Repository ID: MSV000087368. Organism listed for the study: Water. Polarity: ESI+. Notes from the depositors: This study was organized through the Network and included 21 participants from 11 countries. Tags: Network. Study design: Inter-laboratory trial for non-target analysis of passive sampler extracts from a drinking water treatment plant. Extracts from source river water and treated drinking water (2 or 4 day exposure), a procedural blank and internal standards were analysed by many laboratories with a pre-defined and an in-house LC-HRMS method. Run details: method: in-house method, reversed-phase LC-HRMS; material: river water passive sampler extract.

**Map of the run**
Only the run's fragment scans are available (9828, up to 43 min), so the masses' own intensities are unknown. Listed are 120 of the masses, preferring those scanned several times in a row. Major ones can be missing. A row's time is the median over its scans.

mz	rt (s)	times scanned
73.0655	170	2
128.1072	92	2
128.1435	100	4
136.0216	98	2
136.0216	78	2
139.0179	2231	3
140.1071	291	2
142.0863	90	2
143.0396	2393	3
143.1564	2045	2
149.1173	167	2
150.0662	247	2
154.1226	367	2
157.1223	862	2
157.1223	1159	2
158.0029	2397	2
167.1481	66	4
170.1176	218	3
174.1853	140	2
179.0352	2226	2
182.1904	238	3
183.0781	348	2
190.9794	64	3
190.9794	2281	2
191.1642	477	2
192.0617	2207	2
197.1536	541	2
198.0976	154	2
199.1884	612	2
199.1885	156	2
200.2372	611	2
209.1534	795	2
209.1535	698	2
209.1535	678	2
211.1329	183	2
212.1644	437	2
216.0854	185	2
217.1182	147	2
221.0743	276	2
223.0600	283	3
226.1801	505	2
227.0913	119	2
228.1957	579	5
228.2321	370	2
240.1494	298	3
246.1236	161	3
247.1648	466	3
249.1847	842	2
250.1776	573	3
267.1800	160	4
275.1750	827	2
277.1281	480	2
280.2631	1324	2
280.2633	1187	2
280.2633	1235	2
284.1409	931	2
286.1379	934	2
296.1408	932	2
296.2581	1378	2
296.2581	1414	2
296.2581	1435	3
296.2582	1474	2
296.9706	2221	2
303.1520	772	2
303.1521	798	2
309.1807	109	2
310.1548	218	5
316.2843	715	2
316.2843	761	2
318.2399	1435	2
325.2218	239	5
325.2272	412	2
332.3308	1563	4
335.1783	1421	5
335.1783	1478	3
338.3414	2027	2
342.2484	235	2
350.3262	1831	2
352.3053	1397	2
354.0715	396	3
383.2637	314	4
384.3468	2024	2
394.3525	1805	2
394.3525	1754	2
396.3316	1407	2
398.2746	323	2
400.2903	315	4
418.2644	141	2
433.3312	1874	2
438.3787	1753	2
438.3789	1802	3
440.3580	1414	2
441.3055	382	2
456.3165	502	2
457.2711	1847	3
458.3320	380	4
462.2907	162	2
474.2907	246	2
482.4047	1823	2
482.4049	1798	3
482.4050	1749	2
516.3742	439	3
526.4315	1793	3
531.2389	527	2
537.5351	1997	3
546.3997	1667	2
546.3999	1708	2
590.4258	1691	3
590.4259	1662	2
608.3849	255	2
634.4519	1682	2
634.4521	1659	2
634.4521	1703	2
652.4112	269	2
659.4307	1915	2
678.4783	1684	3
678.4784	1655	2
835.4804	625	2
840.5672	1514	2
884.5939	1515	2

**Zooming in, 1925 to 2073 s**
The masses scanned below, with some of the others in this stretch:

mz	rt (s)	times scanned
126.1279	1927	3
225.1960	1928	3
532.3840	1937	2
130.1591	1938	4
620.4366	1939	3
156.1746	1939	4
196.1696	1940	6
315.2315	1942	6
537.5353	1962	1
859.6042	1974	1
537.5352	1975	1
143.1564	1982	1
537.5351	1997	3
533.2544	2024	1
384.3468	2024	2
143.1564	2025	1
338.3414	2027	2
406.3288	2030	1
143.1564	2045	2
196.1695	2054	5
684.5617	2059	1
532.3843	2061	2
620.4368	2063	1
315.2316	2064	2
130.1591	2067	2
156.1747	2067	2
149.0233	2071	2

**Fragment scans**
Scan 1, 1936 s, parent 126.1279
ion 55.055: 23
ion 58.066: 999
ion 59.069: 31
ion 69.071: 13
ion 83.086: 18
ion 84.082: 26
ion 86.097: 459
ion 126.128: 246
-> The ion is C8H16N+. Possibly formed in the source.
Fragment ions: 126.128: C8H16N+ (precursor) | 86.097: C5H12N+ loss of C3H4 | 58.066: C3H8N+ loss of C5H8

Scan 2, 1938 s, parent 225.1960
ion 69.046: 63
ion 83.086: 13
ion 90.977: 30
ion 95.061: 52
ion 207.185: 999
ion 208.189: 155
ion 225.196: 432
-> C13H25N2O+; most likely C13H24N2O as [M+H]+. No structure assigned.
Possible structures for C13H24N2O [M+H]+ (probability): 1-(1H-imidazol-2-yl)decan-1-ol, CCCCCCCCCC(O)c1ncc[nH]1, p=36% | 1-(1H-imidazol-2-yl)decan-2-ol, CCCCCCCCC(O)Cc1ncc[nH]1, p=12% | CCCCCCCCCC(O)c1cnc[nH]1 (in silico), p=4% | something else, p=48%
Fragment ions: 225.196: C13H25N2O+ (precursor) | 207.185: C13H23N2+ loss of H2O | 95.061: C5H7N2+ | 69.046: C3H5N2+

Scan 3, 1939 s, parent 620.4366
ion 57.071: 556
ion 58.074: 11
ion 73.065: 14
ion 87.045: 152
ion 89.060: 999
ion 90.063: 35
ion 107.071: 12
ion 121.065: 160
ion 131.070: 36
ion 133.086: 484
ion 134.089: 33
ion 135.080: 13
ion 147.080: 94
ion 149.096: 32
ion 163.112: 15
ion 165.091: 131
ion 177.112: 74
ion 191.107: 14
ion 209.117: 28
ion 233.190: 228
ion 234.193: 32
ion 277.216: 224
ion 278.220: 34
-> C32H62NO10+; most likely C32H58O10 as [M+NH4]+. No structure assigned.
Possible structures for C32H58O10 [M+NH4]+ (probability): Igepal CA, CC(C)(C)CC(C)(C)c1ccc(OCCOCCOCCOCCOCCOCCOCCOCCOCCO)cc1, p=48% | CCCCCCCCc1ccc(OCCOCCOCCOCCOCCOCCOCCOCCOCCO)cc1, p=10% | something else, p=42%
Fragment ions: 277.216: C18H29O2+ | 233.190: C16H25O+ | 177.112: C8H17O4+ | 165.091: C10H13O2+ | 147.080: C10H11O+ | 133.086: C6H13O3+ | 121.065: C8H9O+ | 89.060: C4H9O2+ | 87.045: C4H7O2+ | 57.071: C4H9+

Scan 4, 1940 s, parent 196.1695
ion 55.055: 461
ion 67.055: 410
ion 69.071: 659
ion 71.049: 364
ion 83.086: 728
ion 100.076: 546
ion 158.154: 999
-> The ion is C12H22NO+.
Fragment ions: 158.154: C9H20NO+ loss of C3H2 | 100.076: C5H10NO+ loss of C7H12 | 83.086: C6H11+ | 71.049: C4H7O+ | 69.071: C5H9+ | 67.055: C5H7+ | 55.055: C4H7+

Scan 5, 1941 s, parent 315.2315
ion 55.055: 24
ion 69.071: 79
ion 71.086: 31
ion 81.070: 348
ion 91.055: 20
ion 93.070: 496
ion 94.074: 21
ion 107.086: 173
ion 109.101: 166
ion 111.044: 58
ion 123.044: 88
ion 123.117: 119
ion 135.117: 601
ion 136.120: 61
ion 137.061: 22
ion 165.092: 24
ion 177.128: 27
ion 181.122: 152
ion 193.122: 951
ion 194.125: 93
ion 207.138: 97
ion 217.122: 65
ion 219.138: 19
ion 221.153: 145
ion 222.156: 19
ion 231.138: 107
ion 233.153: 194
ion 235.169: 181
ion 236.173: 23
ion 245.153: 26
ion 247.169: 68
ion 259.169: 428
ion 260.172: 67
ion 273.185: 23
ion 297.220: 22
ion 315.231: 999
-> C21H31O2+; most likely C21H30O2 as [M+H]+. No structure assigned.
Possible structures for C21H30O2 [M+H]+ (probability): delta9-Tetrahydrocannabinol, CCCCCc1cc(O)c2c(c1)OC(C)(C)C1CCC(C)=CC21, p=21% | Cannabidiol, C=C(C)C1CCC(C)=CC1c1c(O)cc(CCCCC)cc1O, p=19% | Isotetrahydrocannabinol, C=C(C)C1CCC2(C)CC1c1c(O)cc(CCCCC)cc1O2, p=4% | C=C(C)C1CCC=C(C)C1c1c(O)cc(CCCCC)cc1O, p=4% | CC=CC1CCC(C)=CC1c1c(O)cc(CCCCC)cc1O, p=4% | something else, p=48%
Fragment ions: 315.231: C21H31O2+ (precursor) | 259.169: C17H23O2+ loss of C4H8 | 247.169: C16H23O2+ loss of C5H8 | 235.169: C15H23O2+ loss of C6H8 | 233.153: C15H21O2+ loss of C6H10 | 231.138: C15H19O2+ loss of C6H12 | 221.153: C14H21O2+ loss of C7H10 | 217.122: C14H17O2+ loss of C7H14 | 207.138: C13H19O2+ | 193.122: C12H17O2+ | 181.122: C11H17O2+ | 135.117: C10H15+ | 123.117: C9H15+ | 123.044: C7H7O2+ | 111.044: C6H7O2+ | 109.101: C8H13+ | 107.086: C8H11+ | 93.070: C7H9+ | 81.070: C6H9+ | 69.071: C5H9+

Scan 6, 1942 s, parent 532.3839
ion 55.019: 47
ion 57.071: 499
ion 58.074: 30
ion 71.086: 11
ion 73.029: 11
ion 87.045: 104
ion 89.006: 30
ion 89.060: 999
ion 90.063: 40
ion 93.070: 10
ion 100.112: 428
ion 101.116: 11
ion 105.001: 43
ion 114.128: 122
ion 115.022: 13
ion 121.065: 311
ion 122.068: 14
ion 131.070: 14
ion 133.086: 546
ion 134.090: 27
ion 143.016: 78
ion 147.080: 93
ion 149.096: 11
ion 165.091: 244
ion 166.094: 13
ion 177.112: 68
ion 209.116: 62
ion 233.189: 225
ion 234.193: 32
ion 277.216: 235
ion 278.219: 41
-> The ion is C28H54NO8+. Class: Benzene and substituted derivatives.
Fragment ions: 277.216: C18H29O2+ | 233.189: C16H25O+ | 209.116: C12H17O3+ | 165.091: C10H13O2+ | 147.080: C10H11O+ | 121.065: C8H9O+ | 87.045: C4H7O2+ | 57.071: C4H9+ | 55.019: C3H3O+

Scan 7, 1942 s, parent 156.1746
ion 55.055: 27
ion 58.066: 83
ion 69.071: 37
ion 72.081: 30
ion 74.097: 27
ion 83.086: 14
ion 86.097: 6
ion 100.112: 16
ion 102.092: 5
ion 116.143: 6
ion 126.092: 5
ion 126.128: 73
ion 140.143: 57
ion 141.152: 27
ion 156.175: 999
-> The ion is C10H22N+.
Possible structures for C10H22N [M]+ (probability): 1,1,4,4-tetramethylazepan-1-ium, CC1(C)CCC[N+](C)(C)CC1, p=10% | 1,1,2,2,3,3-hexamethylpyrrolidin-1-ium, CC1(C)CC[N+](C)(C)C1(C)C, p=4% | something else, p=86%
Fragment ions: 156.175: C10H22N+ (precursor) | 140.143: C9H18N+ loss of CH4 | 126.128: C8H16N+ loss of C2H6 | 116.143: C7H18N+ loss of C3H4 | 100.112: C6H14N+ loss of C4H8 | 86.097: C5H12N+ loss of C5H10 | 83.086: C6H11+ loss of C4H11N | 74.097: C4H12N+ loss of C6H10 | 72.081: C4H10N+ loss of C6H12 | 69.071: C5H9+ loss of C5H13N | 58.066: C3H8N+ loss of C7H14 | 55.055: C4H7+

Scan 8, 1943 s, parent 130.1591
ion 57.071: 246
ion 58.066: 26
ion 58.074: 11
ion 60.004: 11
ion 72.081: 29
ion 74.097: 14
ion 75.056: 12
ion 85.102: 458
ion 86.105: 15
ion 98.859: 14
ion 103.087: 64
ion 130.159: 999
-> The ion is C8H20N+. Class: Organonitrogen compounds.
Fragment ions: 130.159: C8H20N+ (precursor) | 85.102: C6H13+ loss of C2H7N | 72.081: C4H10N+ loss of C4H10 | 58.066: C3H8N+ loss of C5H12 | 57.071: C4H9+ loss of C4H11N

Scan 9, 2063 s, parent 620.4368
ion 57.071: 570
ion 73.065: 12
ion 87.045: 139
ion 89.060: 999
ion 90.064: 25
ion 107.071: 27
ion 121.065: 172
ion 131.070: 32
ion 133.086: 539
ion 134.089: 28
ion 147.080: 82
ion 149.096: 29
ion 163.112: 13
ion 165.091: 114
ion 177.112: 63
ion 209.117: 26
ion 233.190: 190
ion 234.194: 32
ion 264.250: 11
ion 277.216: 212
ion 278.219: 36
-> C32H62NO10+; most likely C32H58O10 as [M+NH4]+. No structure assigned.
Possible structures for C32H58O10 [M+NH4]+ (probability): Igepal CA, CC(C)(C)CC(C)(C)c1ccc(OCCOCCOCCOCCOCCOCCOCCOCCOCCO)cc1, p=48% | CCCCCCCCc1ccc(OCCOCCOCCOCCOCCOCCOCCOCCOCCO)cc1, p=10% | something else, p=42%
Fragment ions: 277.216: C18H29O2+ | 233.190: C16H25O+ | 177.112: C8H17O4+ | 165.091: C10H13O2+ | 147.080: C10H11O+ | 133.086: C6H13O3+ | 121.065: C8H9O+ | 89.060: C4H9O2+ | 87.045: C4H7O2+ | 57.071: C4H9+

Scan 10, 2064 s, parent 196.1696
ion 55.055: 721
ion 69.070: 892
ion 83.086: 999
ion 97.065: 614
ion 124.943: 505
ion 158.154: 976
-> The ion is C12H22NO+.
Fragment ions: 158.154: C9H20NO+ loss of C3H2 | 97.065: C6H9O+ loss of C6H13N | 83.086: C6H11+ | 69.070: C5H9+ | 55.055: C4H7+

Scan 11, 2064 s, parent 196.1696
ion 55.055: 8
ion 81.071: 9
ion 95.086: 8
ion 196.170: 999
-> The ion is C12H22NO+.
Fragment ions: 196.170: C12H22NO+ (precursor) | 95.086: C7H11+ | 81.071: C6H9+ | 55.055: C4H7+

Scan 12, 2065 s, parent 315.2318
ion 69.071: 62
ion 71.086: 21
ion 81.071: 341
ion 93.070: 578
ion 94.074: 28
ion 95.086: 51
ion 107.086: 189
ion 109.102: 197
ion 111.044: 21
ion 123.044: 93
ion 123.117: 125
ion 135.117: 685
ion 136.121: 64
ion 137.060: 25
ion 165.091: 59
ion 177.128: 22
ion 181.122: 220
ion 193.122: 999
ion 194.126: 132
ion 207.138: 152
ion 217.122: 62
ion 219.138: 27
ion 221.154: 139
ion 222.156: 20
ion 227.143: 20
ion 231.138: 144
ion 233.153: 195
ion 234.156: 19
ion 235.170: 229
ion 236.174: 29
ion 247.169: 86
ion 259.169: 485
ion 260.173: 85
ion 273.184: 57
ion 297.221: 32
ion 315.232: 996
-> C21H31O2+; most likely C21H30O2 as [M+H]+. No structure assigned.
Possible structures for C21H30O2 [M+H]+ (probability): delta9-Tetrahydrocannabinol, CCCCCc1cc(O)c2c(c1)OC(C)(C)C1CCC(C)=CC21, p=21% | Cannabidiol, C=C(C)C1CCC(C)=CC1c1c(O)cc(CCCCC)cc1O, p=19% | Isotetrahydrocannabinol, C=C(C)C1CCC2(C)CC1c1c(O)cc(CCCCC)cc1O2, p=4% | C=C(C)C1CCC=C(C)C1c1c(O)cc(CCCCC)cc1O, p=4% | CC=CC1CCC(C)=CC1c1c(O)cc(CCCCC)cc1O, p=4% | something else, p=48%
Fragment ions: 315.232: C21H31O2+ (precursor) | 273.184: C18H25O2+ loss of C3H6 | 259.169: C17H23O2+ loss of C4H8 | 247.169: C16H23O2+ loss of C5H8 | 235.170: C15H23O2+ loss of C6H8 | 233.153: C15H21O2+ loss of C6H10 | 231.138: C15H19O2+ loss of C6H12 | 221.154: C14H21O2+ loss of C7H10 | 217.122: C14H17O2+ loss of C7H14 | 207.138: C13H19O2+ | 193.122: C12H17O2+ | 181.122: C11H17O2+ | 165.091: C10H13O2+ | 135.117: C10H15+ | 123.117: C9H15+ | 123.044: C7H7O2+ | 109.102: C8H13+ | 107.086: C8H11+ | 95.086: C7H11+ | 93.070: C7H9+ | 81.071: C6H9+ | 69.071: C5H9+

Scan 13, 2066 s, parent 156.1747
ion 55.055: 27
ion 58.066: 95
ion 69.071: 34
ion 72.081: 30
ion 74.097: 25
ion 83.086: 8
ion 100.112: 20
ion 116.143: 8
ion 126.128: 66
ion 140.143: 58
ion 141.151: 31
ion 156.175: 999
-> The ion is C10H22N+.
Possible structures for C10H22N [M]+ (probability): 1,1,4,4-tetramethylazepan-1-ium, CC1(C)CCC[N+](C)(C)CC1, p=10% | 1,1,2,2,3,3-hexamethylpyrrolidin-1-ium, CC1(C)CC[N+](C)(C)C1(C)C, p=4% | something else, p=86%
Fragment ions: 156.175: C10H22N+ (precursor) | 140.143: C9H18N+ loss of CH4 | 126.128: C8H16N+ loss of C2H6 | 116.143: C7H18N+ loss of C3H4 | 100.112: C6H14N+ loss of C4H8 | 83.086: C6H11+ loss of C4H11N | 74.097: C4H12N+ loss of C6H10 | 72.081: C4H10N+ loss of C6H12 | 69.071: C5H9+ loss of C5H13N | 58.066: C3H8N+ loss of C7H14 | 55.055: C4H7+

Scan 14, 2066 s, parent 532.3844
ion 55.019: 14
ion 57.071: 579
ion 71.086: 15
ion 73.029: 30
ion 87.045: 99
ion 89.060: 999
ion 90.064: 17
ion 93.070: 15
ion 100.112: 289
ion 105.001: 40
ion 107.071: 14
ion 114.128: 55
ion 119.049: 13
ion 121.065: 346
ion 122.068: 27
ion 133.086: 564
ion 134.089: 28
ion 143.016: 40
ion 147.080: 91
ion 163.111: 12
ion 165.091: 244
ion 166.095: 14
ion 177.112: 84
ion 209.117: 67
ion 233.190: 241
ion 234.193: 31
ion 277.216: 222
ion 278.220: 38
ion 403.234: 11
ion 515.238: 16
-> The ion is C28H54NO8+. Class: Benzene and substituted derivatives.
Fragment ions: 277.216: C18H29O2+ | 233.190: C16H25O+ | 209.117: C12H17O3+ | 165.091: C10H13O2+ | 147.080: C10H11O+ | 121.065: C8H9O+ | 87.045: C4H7O2+ | 57.071: C4H9+

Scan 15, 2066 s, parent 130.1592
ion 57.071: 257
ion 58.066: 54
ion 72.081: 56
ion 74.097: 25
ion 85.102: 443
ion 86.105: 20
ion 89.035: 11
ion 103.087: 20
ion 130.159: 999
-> The ion is C8H20N+. Class: Organonitrogen compounds.
Fragment ions: 130.159: C8H20N+ (precursor) | 85.102: C6H13+ loss of C2H7N | 74.097: C4H12N+ loss of C4H8 | 72.081: C4H10N+ loss of C4H10 | 58.066: C3H8N+ loss of C5H12 | 57.071: C4H9+ loss of C4H11N

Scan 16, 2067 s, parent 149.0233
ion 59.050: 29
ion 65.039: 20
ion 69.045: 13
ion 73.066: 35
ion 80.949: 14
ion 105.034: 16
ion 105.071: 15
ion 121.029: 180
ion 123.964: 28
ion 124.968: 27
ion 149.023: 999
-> The ion is C8H5O3+.
Fragment ions: 149.023: C8H5O3+ (precursor) | 121.029: C7H5O2+ loss of CO | 105.034: C7H5O+ loss of CO2 | 65.039: C5H5+ loss of C3O3

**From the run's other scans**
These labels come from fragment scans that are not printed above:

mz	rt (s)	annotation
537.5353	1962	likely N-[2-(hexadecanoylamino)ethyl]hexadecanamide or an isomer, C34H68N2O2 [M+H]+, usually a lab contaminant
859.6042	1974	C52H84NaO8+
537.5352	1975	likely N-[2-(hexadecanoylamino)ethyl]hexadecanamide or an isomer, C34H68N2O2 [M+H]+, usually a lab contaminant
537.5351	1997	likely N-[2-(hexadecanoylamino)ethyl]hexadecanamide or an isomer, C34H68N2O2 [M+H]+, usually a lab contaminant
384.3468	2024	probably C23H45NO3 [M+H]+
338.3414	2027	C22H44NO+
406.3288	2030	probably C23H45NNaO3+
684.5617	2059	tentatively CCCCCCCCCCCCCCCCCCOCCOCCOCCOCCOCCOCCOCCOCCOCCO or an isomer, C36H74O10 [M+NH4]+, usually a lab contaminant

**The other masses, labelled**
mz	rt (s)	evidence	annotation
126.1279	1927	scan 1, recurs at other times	probably C8H16N+ (perhaps background, or a peak's tail)
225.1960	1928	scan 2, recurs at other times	probably C13H24N2O [M+H]+ (perhaps background, or a peak's tail)
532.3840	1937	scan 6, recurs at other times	C28H54NO8+ (perhaps background, or a peak's tail)
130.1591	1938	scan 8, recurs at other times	C8H20N+ (perhaps background, or a peak's tail)
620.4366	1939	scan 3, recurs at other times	probably C32H58O10 [M+NH4]+ (perhaps background, or a peak's tail)
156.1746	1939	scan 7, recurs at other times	C10H22N+ (perhaps background, or a peak's tail)
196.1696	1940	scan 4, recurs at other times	C12H22NO+ (perhaps background, or a peak's tail)
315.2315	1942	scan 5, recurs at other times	probably C21H30O2 [M+H]+ (perhaps background, or a peak's tail)
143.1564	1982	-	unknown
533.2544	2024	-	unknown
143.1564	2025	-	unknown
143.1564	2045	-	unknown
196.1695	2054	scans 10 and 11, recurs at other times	C12H22NO+ (perhaps background, or a peak's tail)
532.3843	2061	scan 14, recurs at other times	C28H54NO8+ (perhaps background, or a peak's tail)
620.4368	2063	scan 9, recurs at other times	probably C32H58O10 [M+NH4]+ (perhaps background, or a peak's tail)
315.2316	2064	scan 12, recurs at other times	probably C21H30O2 [M+H]+ (perhaps background, or a peak's tail)
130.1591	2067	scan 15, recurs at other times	C8H20N+ (perhaps background, or a peak's tail)
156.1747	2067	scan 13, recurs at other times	C10H22N+ (perhaps background, or a peak's tail)
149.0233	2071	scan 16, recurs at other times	C8H5O3+ (perhaps background, or a peak's tail)